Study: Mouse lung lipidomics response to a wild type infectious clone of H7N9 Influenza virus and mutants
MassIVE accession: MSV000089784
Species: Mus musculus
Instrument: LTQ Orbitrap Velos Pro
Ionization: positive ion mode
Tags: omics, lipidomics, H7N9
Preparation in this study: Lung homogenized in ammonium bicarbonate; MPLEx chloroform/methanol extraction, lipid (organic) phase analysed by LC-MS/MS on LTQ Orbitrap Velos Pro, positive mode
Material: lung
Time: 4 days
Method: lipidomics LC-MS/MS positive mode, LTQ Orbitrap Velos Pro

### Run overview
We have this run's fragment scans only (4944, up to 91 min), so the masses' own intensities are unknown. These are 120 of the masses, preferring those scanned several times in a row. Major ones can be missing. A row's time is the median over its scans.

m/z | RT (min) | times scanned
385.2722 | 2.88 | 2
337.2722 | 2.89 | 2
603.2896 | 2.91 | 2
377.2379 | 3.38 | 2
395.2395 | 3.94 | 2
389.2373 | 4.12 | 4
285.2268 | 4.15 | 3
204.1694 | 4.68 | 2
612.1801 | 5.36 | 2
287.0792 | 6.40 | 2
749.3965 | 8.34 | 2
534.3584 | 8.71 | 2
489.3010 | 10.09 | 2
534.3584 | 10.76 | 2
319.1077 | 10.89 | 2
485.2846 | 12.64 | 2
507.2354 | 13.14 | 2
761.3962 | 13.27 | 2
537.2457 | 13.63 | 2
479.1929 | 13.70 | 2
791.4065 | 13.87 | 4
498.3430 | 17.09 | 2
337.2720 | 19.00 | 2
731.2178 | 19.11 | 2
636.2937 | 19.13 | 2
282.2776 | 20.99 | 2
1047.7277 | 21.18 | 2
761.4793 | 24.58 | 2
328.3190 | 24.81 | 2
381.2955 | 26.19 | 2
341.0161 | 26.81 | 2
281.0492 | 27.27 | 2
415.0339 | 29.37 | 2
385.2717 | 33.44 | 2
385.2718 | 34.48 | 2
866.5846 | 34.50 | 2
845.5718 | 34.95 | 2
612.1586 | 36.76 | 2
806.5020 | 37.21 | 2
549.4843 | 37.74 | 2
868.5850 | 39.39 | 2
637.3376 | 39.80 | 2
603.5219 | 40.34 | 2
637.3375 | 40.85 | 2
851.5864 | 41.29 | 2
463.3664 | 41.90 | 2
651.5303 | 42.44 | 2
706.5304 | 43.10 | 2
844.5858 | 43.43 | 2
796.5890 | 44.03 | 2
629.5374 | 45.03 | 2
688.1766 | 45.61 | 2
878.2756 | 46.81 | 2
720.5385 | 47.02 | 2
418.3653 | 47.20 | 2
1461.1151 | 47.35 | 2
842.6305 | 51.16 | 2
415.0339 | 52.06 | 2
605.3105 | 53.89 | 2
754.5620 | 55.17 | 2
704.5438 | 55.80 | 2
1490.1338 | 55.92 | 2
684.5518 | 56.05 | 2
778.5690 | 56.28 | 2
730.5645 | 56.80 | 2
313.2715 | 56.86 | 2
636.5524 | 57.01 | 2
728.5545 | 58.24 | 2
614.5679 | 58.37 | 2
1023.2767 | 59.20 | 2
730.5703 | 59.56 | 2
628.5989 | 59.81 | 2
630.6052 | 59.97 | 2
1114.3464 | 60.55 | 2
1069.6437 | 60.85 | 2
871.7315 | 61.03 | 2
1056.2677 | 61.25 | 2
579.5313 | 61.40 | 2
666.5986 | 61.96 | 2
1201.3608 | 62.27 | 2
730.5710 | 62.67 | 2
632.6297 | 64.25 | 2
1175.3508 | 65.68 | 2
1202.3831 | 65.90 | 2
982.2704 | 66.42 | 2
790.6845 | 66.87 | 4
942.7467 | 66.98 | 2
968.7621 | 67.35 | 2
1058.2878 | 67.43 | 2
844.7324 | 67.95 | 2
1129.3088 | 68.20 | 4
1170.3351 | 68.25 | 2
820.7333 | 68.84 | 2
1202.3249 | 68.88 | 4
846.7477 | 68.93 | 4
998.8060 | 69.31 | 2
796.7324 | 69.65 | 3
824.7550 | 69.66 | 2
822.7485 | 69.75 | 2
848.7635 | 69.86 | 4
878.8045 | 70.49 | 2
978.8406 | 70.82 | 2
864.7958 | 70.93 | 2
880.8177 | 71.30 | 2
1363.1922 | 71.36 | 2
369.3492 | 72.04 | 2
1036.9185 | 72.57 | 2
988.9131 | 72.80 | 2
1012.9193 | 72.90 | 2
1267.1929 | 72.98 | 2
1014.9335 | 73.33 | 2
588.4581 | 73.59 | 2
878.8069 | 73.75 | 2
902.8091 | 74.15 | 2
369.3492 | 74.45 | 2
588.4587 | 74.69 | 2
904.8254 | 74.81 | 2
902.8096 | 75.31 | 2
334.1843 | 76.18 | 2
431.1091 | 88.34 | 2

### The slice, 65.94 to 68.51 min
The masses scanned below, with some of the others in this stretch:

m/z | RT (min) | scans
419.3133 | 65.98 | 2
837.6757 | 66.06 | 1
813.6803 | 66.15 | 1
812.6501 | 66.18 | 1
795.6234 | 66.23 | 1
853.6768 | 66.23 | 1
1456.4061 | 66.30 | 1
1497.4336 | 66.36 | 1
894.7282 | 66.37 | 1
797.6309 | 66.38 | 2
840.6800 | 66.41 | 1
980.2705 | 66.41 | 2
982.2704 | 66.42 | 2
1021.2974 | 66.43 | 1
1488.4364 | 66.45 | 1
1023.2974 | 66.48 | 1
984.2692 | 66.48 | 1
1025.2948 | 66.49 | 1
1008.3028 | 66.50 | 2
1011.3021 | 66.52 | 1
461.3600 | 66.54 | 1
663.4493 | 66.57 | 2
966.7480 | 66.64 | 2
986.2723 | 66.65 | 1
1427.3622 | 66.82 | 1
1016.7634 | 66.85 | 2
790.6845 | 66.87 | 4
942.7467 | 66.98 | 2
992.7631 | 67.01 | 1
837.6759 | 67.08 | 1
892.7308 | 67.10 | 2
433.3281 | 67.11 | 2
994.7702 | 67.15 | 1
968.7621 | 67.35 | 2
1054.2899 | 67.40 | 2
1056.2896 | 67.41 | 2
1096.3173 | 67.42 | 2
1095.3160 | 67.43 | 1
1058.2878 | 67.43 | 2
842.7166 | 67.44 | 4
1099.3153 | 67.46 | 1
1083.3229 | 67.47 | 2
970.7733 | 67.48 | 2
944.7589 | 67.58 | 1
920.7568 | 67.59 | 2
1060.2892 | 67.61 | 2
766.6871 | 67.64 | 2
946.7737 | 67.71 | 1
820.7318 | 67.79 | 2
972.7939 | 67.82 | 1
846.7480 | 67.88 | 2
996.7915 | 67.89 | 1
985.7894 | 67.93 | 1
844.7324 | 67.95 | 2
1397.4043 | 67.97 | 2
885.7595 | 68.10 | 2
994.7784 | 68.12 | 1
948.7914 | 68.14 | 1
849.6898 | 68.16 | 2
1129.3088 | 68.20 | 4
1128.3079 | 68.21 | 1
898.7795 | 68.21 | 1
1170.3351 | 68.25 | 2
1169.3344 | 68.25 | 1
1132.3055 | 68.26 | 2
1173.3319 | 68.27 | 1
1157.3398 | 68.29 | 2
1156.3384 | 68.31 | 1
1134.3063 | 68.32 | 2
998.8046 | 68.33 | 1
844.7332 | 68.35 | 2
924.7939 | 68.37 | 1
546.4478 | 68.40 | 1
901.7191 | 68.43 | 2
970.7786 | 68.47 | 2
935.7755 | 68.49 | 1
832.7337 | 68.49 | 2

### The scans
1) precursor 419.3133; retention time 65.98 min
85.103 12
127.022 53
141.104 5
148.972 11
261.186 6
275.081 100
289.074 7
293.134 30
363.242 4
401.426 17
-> Composition C26H43O4+; not identified further. This scan alone may not settle the call. Some main peaks are unassigned, so the spectrum may be mixed.

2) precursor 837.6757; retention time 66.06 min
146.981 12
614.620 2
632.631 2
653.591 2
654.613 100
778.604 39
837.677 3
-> Likely the lipid SM 42:1;O2 (C47H95N2O6P, [M+Na]+). Estimated probability 0.83.
Fragment ions: 146.981 C2H5NaO4P+; 778.604 C44H86NNaO6P+ (C3H9N lost); 837.677 C47H95N2NaO6P+ (precursor)

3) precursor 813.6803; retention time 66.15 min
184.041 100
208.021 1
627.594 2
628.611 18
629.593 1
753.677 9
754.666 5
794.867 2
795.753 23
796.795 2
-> Best ion formula, uncertain: C47H94N2O6P+. This scan alone may not settle the call.

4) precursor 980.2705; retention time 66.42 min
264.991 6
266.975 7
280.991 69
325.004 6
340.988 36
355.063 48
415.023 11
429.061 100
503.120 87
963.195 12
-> Likely siloxane background ion. This scan alone may not settle the call. Estimated probability 0.93.

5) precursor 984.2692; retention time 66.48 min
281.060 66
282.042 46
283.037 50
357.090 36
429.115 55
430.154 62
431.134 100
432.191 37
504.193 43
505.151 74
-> Likely siloxane background ion. This scan alone may not settle the call. Estimated probability 0.93.

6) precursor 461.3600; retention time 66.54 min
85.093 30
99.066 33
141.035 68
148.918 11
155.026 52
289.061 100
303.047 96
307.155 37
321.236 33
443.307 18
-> Best ion formula, uncertain: C29H49O4+. This scan alone may not settle the call. Some main peaks are unassigned, so the spectrum may be mixed.

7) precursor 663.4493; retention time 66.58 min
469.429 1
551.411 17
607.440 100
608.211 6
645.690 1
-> Composition C42H64O4P+; not identified further. This scan alone may not settle the call. Some main peaks are unassigned, so the spectrum may be mixed.

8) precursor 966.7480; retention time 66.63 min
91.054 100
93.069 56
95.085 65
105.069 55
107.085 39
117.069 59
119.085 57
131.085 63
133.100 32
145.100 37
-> Likely formula C63H96O6 ([M+NH4]+, ion C63H100NO6+). Estimated probability 0.98. Likely class: Glycerolipids.
Fragment ions: 91.054 C7H7+; 93.069 C7H9+; 95.085 C7H11+; 105.069 C8H9+; 107.085 C8H11+; 117.069 C9H9+; 119.085 C9H11+; 131.085 C10H11+; 133.100 C10H13+; 145.100 C11H13+

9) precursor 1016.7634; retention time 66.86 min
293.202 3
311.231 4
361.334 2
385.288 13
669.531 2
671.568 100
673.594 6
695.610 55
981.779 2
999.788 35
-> Composition C67H102NO6+; not identified further. This scan alone may not settle the call.

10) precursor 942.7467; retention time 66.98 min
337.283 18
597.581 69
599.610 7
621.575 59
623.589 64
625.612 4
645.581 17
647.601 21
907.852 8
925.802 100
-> Best ion formula, uncertain: C61H100NO6+. This scan alone may not settle the call.

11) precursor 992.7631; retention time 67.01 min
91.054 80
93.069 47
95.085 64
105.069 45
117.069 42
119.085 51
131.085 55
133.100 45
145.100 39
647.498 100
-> Lipid: TG 62:14 (C65H98O6, [M+NH4]+).
Fragment ions: 91.054 C7H7+; 93.069 C7H9+; 95.085 C7H11+; 105.069 C8H9+; 117.069 C9H9+; 119.085 C9H11+; 131.085 C10H11+; 133.100 C10H13+; 145.100 C11H13+; 647.498 C43H67O4+

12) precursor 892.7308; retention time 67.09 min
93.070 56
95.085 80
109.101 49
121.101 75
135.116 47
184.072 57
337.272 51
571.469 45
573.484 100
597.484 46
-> triacylglycerol; TG 54:8; C57H94O6; [M+NH4]+.
Fragment ions: 93.070 C7H9+; 95.085 C7H11+; 109.101 C8H13+; 121.101 C9H13+; 135.116 C10H15+; 337.272 C21H37O3+; 571.469 C37H63O4+; 573.484 C37H65O4+; 597.484 C39H65O4+

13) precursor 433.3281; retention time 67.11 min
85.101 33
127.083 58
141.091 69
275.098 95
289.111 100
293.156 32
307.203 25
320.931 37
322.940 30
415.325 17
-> Best ion formula, uncertain: C27H45O4+. Some main peaks are unassigned, so the spectrum may be mixed.

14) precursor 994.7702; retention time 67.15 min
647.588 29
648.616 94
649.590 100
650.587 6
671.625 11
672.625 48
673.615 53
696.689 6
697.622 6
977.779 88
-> Best ion formula, uncertain: C65H102NO6+. The selected precursor is its M+2 isotope peak. Estimated probability 0.80.

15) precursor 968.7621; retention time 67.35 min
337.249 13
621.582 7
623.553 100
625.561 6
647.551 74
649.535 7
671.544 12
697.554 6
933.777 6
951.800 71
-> Best ion formula, uncertain: C63H102NO6+.
Fragment ions: 623.553 C46H71+; 647.551 C48H71+; 649.535 C40H73O6+; 671.544 C42H73NO5+•; 697.554 C48H73O3+

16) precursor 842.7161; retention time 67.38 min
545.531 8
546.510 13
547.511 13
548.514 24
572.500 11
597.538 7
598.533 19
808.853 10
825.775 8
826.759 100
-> Best ion formula, uncertain: C53H96NO6+. This scan alone may not settle the call. Some main peaks are unassigned, so the spectrum may be mixed.

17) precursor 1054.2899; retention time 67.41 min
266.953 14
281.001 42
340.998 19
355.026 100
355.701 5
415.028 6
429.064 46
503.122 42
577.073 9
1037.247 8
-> Likely siloxane background ion. This scan alone may not settle the call. Estimated probability 0.93.

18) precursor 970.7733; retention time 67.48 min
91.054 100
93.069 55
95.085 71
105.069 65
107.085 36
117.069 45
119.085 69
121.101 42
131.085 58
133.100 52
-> Low-mass fragments fit 133.100 C10H13+, 131.085 C10H11+, 121.101 C9H13+, 119.085 C9H11+, 117.069 C9H9+, 107.085 C8H11+, 105.069 C8H9+, 95.085 C7H11+, 93.069 C7H9+, 91.054 C7H7+. Possible markers: 91.054 (benzyl or tropylium).

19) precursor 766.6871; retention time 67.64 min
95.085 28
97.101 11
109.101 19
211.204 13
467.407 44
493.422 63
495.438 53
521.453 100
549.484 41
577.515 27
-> Level 3: TG 44:1 | C47H88O6 | [M+NH4]+.
Fragment ions: 95.085 C7H11+; 97.101 C7H13+; 109.101 C8H13+; 211.204 C14H27O+; 467.407 C29H55O4+; 493.422 C31H57O4+; 495.438 C31H59O4+; 521.453 C33H61O4+; 549.484 C35H65O4+; 577.515 C37H69O4+

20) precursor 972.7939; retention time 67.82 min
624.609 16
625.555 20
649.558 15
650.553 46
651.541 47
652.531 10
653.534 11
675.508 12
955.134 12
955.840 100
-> Best ion formula, uncertain: C63H106NO6+.

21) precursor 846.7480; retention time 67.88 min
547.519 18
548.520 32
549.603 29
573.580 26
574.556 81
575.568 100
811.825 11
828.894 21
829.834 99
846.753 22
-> Best ion formula, uncertain: C53H100NO6+.

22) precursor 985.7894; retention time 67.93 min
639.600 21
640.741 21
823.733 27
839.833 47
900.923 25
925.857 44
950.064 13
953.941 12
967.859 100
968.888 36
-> Best ion formula, uncertain: C63H105N2O6+. This ion alone may not settle the call.

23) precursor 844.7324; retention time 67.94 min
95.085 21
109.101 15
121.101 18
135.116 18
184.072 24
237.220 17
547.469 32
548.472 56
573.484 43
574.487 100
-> [M+NH4]+ of TG 50:4, C53H94O6 (rule-based lipid annotation).
Fragment ions: 95.085 C7H11+; 109.101 C8H13+; 121.101 C9H13+; 135.116 C10H15+; 237.220 C16H29O+; 547.469 C35H63O4+; 573.484 C37H65O4+

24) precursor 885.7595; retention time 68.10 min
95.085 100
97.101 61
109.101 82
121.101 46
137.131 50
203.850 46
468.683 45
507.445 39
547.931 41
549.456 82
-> Best ion formula, uncertain: C55H101N2O6+. This ion alone may not settle the call.

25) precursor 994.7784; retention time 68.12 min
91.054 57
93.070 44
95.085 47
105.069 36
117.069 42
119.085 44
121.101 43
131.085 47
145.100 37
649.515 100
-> [M+NH4]+ of TG 62:13, C65H100O6 (rule-based lipid annotation).
Fragment ions: 91.054 C7H7+; 93.070 C7H9+; 95.085 C7H11+; 105.069 C8H9+; 117.069 C9H9+; 119.085 C9H11+; 121.101 C9H13+; 131.085 C10H11+; 145.100 C11H13+; 649.515 C43H69O4+

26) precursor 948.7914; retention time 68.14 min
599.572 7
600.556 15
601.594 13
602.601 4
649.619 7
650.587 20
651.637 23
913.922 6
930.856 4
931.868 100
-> Best ion formula, uncertain: C59H107NNaO6+. This ion alone may not settle the call. Some main peaks are unassigned, so the spectrum may be mixed.

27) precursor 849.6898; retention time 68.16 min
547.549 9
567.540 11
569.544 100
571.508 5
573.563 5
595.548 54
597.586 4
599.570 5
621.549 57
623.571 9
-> Composition C53H94NaO6+; not identified further. This scan alone may not settle the call.

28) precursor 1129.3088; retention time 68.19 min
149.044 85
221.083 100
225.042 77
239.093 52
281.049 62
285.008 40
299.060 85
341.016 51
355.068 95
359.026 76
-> Low-mass fragments fit 149.044 C5H9O5+.

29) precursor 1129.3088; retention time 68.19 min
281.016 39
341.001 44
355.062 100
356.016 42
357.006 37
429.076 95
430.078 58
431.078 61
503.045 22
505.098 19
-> Likely siloxane background ion. This scan alone may not settle the call. Estimated probability 0.93.

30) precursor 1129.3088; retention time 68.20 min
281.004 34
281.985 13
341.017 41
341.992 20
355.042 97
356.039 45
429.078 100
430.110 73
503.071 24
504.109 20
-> Likely siloxane background ion. This scan alone may not settle the call. Estimated probability 0.93.

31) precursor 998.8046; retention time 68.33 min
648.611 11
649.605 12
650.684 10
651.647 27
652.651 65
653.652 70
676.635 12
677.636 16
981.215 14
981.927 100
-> Best ion formula, uncertain: C65H106NO6+. The selected precursor is its M+2 isotope peak.

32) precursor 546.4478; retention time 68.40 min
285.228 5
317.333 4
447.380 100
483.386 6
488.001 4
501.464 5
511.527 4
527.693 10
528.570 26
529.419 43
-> Best ion formula, uncertain: C34H60NO4+. Estimated probability 0.55.
Fragment ions: 447.380 C29H51O3+ (C5H9NO lost)

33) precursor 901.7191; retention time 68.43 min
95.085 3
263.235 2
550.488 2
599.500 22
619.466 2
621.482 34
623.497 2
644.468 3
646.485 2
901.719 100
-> Likely formula C57H98O6 ([M+Na]+, ion C57H98NaO6+). Estimated probability 0.96. Likely class: Glycerolipids.
Fragment ions: 95.085 C7H11+; 263.235 C18H31O+; 619.466 C39H64NaO4+; 621.482 C39H66NaO4+; 623.497 C39H68NaO4+; 901.719 C57H98NaO6+ (precursor)

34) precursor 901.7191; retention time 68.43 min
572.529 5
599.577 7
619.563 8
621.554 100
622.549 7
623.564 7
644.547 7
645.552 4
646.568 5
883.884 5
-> Best ion formula, uncertain: C57H98NaO6+. Estimated probability 0.56.
Fragment ions: 619.563 C40H75O4+; 621.554 C41H74NaO2+

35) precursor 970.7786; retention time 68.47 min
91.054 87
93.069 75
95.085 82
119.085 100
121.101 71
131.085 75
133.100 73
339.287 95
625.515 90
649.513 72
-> Level 3: TG 60:11 | C63H100O6 | [M+NH4]+.
Fragment ions: 91.054 C7H7+; 93.069 C7H9+; 95.085 C7H11+; 119.085 C9H11+; 121.101 C9H13+; 131.085 C10H11+; 133.100 C10H13+; 339.287 C21H39O3+; 625.515 C41H69O4+; 649.513 C43H69O4+

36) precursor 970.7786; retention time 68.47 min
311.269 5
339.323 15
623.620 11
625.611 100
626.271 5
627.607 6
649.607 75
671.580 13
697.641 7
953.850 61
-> Likely formula C63H100O6 ([M+NH4]+, ion C63H104NO6+). This scan alone may not settle the call. Estimated probability 0.93.
Fragment ions: 339.323 C22H43O2+; 625.611 C40H81O4+; 671.580 C43H77NO4+•

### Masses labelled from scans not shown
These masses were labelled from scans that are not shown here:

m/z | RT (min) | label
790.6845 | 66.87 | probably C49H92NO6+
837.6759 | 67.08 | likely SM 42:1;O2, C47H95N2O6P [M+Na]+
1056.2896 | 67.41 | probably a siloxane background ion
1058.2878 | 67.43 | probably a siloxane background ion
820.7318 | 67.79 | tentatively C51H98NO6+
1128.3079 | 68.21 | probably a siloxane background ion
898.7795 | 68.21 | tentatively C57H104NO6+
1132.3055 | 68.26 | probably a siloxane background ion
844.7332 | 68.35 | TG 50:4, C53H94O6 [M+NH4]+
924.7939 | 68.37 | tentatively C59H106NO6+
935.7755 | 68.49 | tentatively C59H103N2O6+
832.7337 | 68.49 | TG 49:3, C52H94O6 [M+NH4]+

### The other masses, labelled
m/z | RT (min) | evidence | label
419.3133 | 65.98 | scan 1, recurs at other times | probably C26H43O4+ (the spectrum may be mixed) (perhaps background, or a peak's tail)
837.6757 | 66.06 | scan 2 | likely SM 42:1;O2, C47H95N2O6P [M+Na]+
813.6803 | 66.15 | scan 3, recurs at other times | tentatively C47H94N2O6P+ (perhaps background, or a peak's tail)
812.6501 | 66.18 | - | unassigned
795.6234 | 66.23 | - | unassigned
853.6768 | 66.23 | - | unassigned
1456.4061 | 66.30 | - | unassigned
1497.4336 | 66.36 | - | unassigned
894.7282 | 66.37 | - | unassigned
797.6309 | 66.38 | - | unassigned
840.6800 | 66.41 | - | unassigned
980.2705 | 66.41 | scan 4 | probably a siloxane background ion
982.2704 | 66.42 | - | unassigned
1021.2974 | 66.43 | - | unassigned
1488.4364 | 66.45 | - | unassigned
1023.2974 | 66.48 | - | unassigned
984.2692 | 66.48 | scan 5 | probably a siloxane background ion
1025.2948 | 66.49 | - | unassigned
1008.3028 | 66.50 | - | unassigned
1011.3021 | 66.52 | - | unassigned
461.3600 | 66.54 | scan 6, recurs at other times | tentatively C29H49O4+ (the spectrum may be mixed) (perhaps background, or a peak's tail)
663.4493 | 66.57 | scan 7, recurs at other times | probably C42H64O4P+ (the spectrum may be mixed) (perhaps background, or a peak's tail)
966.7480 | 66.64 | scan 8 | probably C63H96O6 [M+NH4]+
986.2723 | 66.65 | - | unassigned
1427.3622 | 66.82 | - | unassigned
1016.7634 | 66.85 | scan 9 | probably C67H102NO6+
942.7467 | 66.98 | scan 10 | tentatively C61H100NO6+
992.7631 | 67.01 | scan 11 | TG 62:14, C65H98O6 [M+NH4]+
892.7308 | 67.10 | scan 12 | TG 54:8, C57H94O6 [M+NH4]+
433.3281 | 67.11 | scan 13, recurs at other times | tentatively C27H45O4+ (the spectrum may be mixed) (perhaps background, or a peak's tail)
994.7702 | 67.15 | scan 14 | perhaps an isotope peak of C65H102NO6+
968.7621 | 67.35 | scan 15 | tentatively C63H102NO6+
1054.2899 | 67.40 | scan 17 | probably a siloxane background ion
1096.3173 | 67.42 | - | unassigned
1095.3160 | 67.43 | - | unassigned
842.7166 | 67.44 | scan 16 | tentatively C53H96NO6+ (the spectrum may be mixed)
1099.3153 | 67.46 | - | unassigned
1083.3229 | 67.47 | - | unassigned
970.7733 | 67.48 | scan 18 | unassigned
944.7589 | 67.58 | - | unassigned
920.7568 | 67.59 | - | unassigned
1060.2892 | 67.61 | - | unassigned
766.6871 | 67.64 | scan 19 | TG 44:1, C47H88O6 [M+NH4]+
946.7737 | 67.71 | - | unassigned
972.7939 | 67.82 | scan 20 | tentatively C63H106NO6+
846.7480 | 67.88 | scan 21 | tentatively C53H100NO6+
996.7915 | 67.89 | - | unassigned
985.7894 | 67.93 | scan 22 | tentatively C63H105N2O6+
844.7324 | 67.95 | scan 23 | TG 50:4, C53H94O6 [M+NH4]+
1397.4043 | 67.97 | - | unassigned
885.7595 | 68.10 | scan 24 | tentatively C55H101N2O6+
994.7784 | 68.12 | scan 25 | TG 62:13, C65H100O6 [M+NH4]+
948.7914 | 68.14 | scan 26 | tentatively C59H107NNaO6+ (the spectrum may be mixed)
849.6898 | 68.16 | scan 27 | probably C53H94NaO6+
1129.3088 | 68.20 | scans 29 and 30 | probably a siloxane background ion
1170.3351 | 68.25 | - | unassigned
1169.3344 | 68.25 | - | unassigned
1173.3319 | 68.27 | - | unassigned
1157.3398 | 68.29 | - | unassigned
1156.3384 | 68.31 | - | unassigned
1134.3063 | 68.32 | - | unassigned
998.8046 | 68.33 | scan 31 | perhaps an isotope peak of C65H106NO6+
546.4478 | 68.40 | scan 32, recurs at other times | tentatively C34H60NO4+ (perhaps background, or a peak's tail)
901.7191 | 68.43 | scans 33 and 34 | probably C57H98O6 [M+Na]+
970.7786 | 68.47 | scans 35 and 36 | TG 60:11, C63H100O6 [M+NH4]+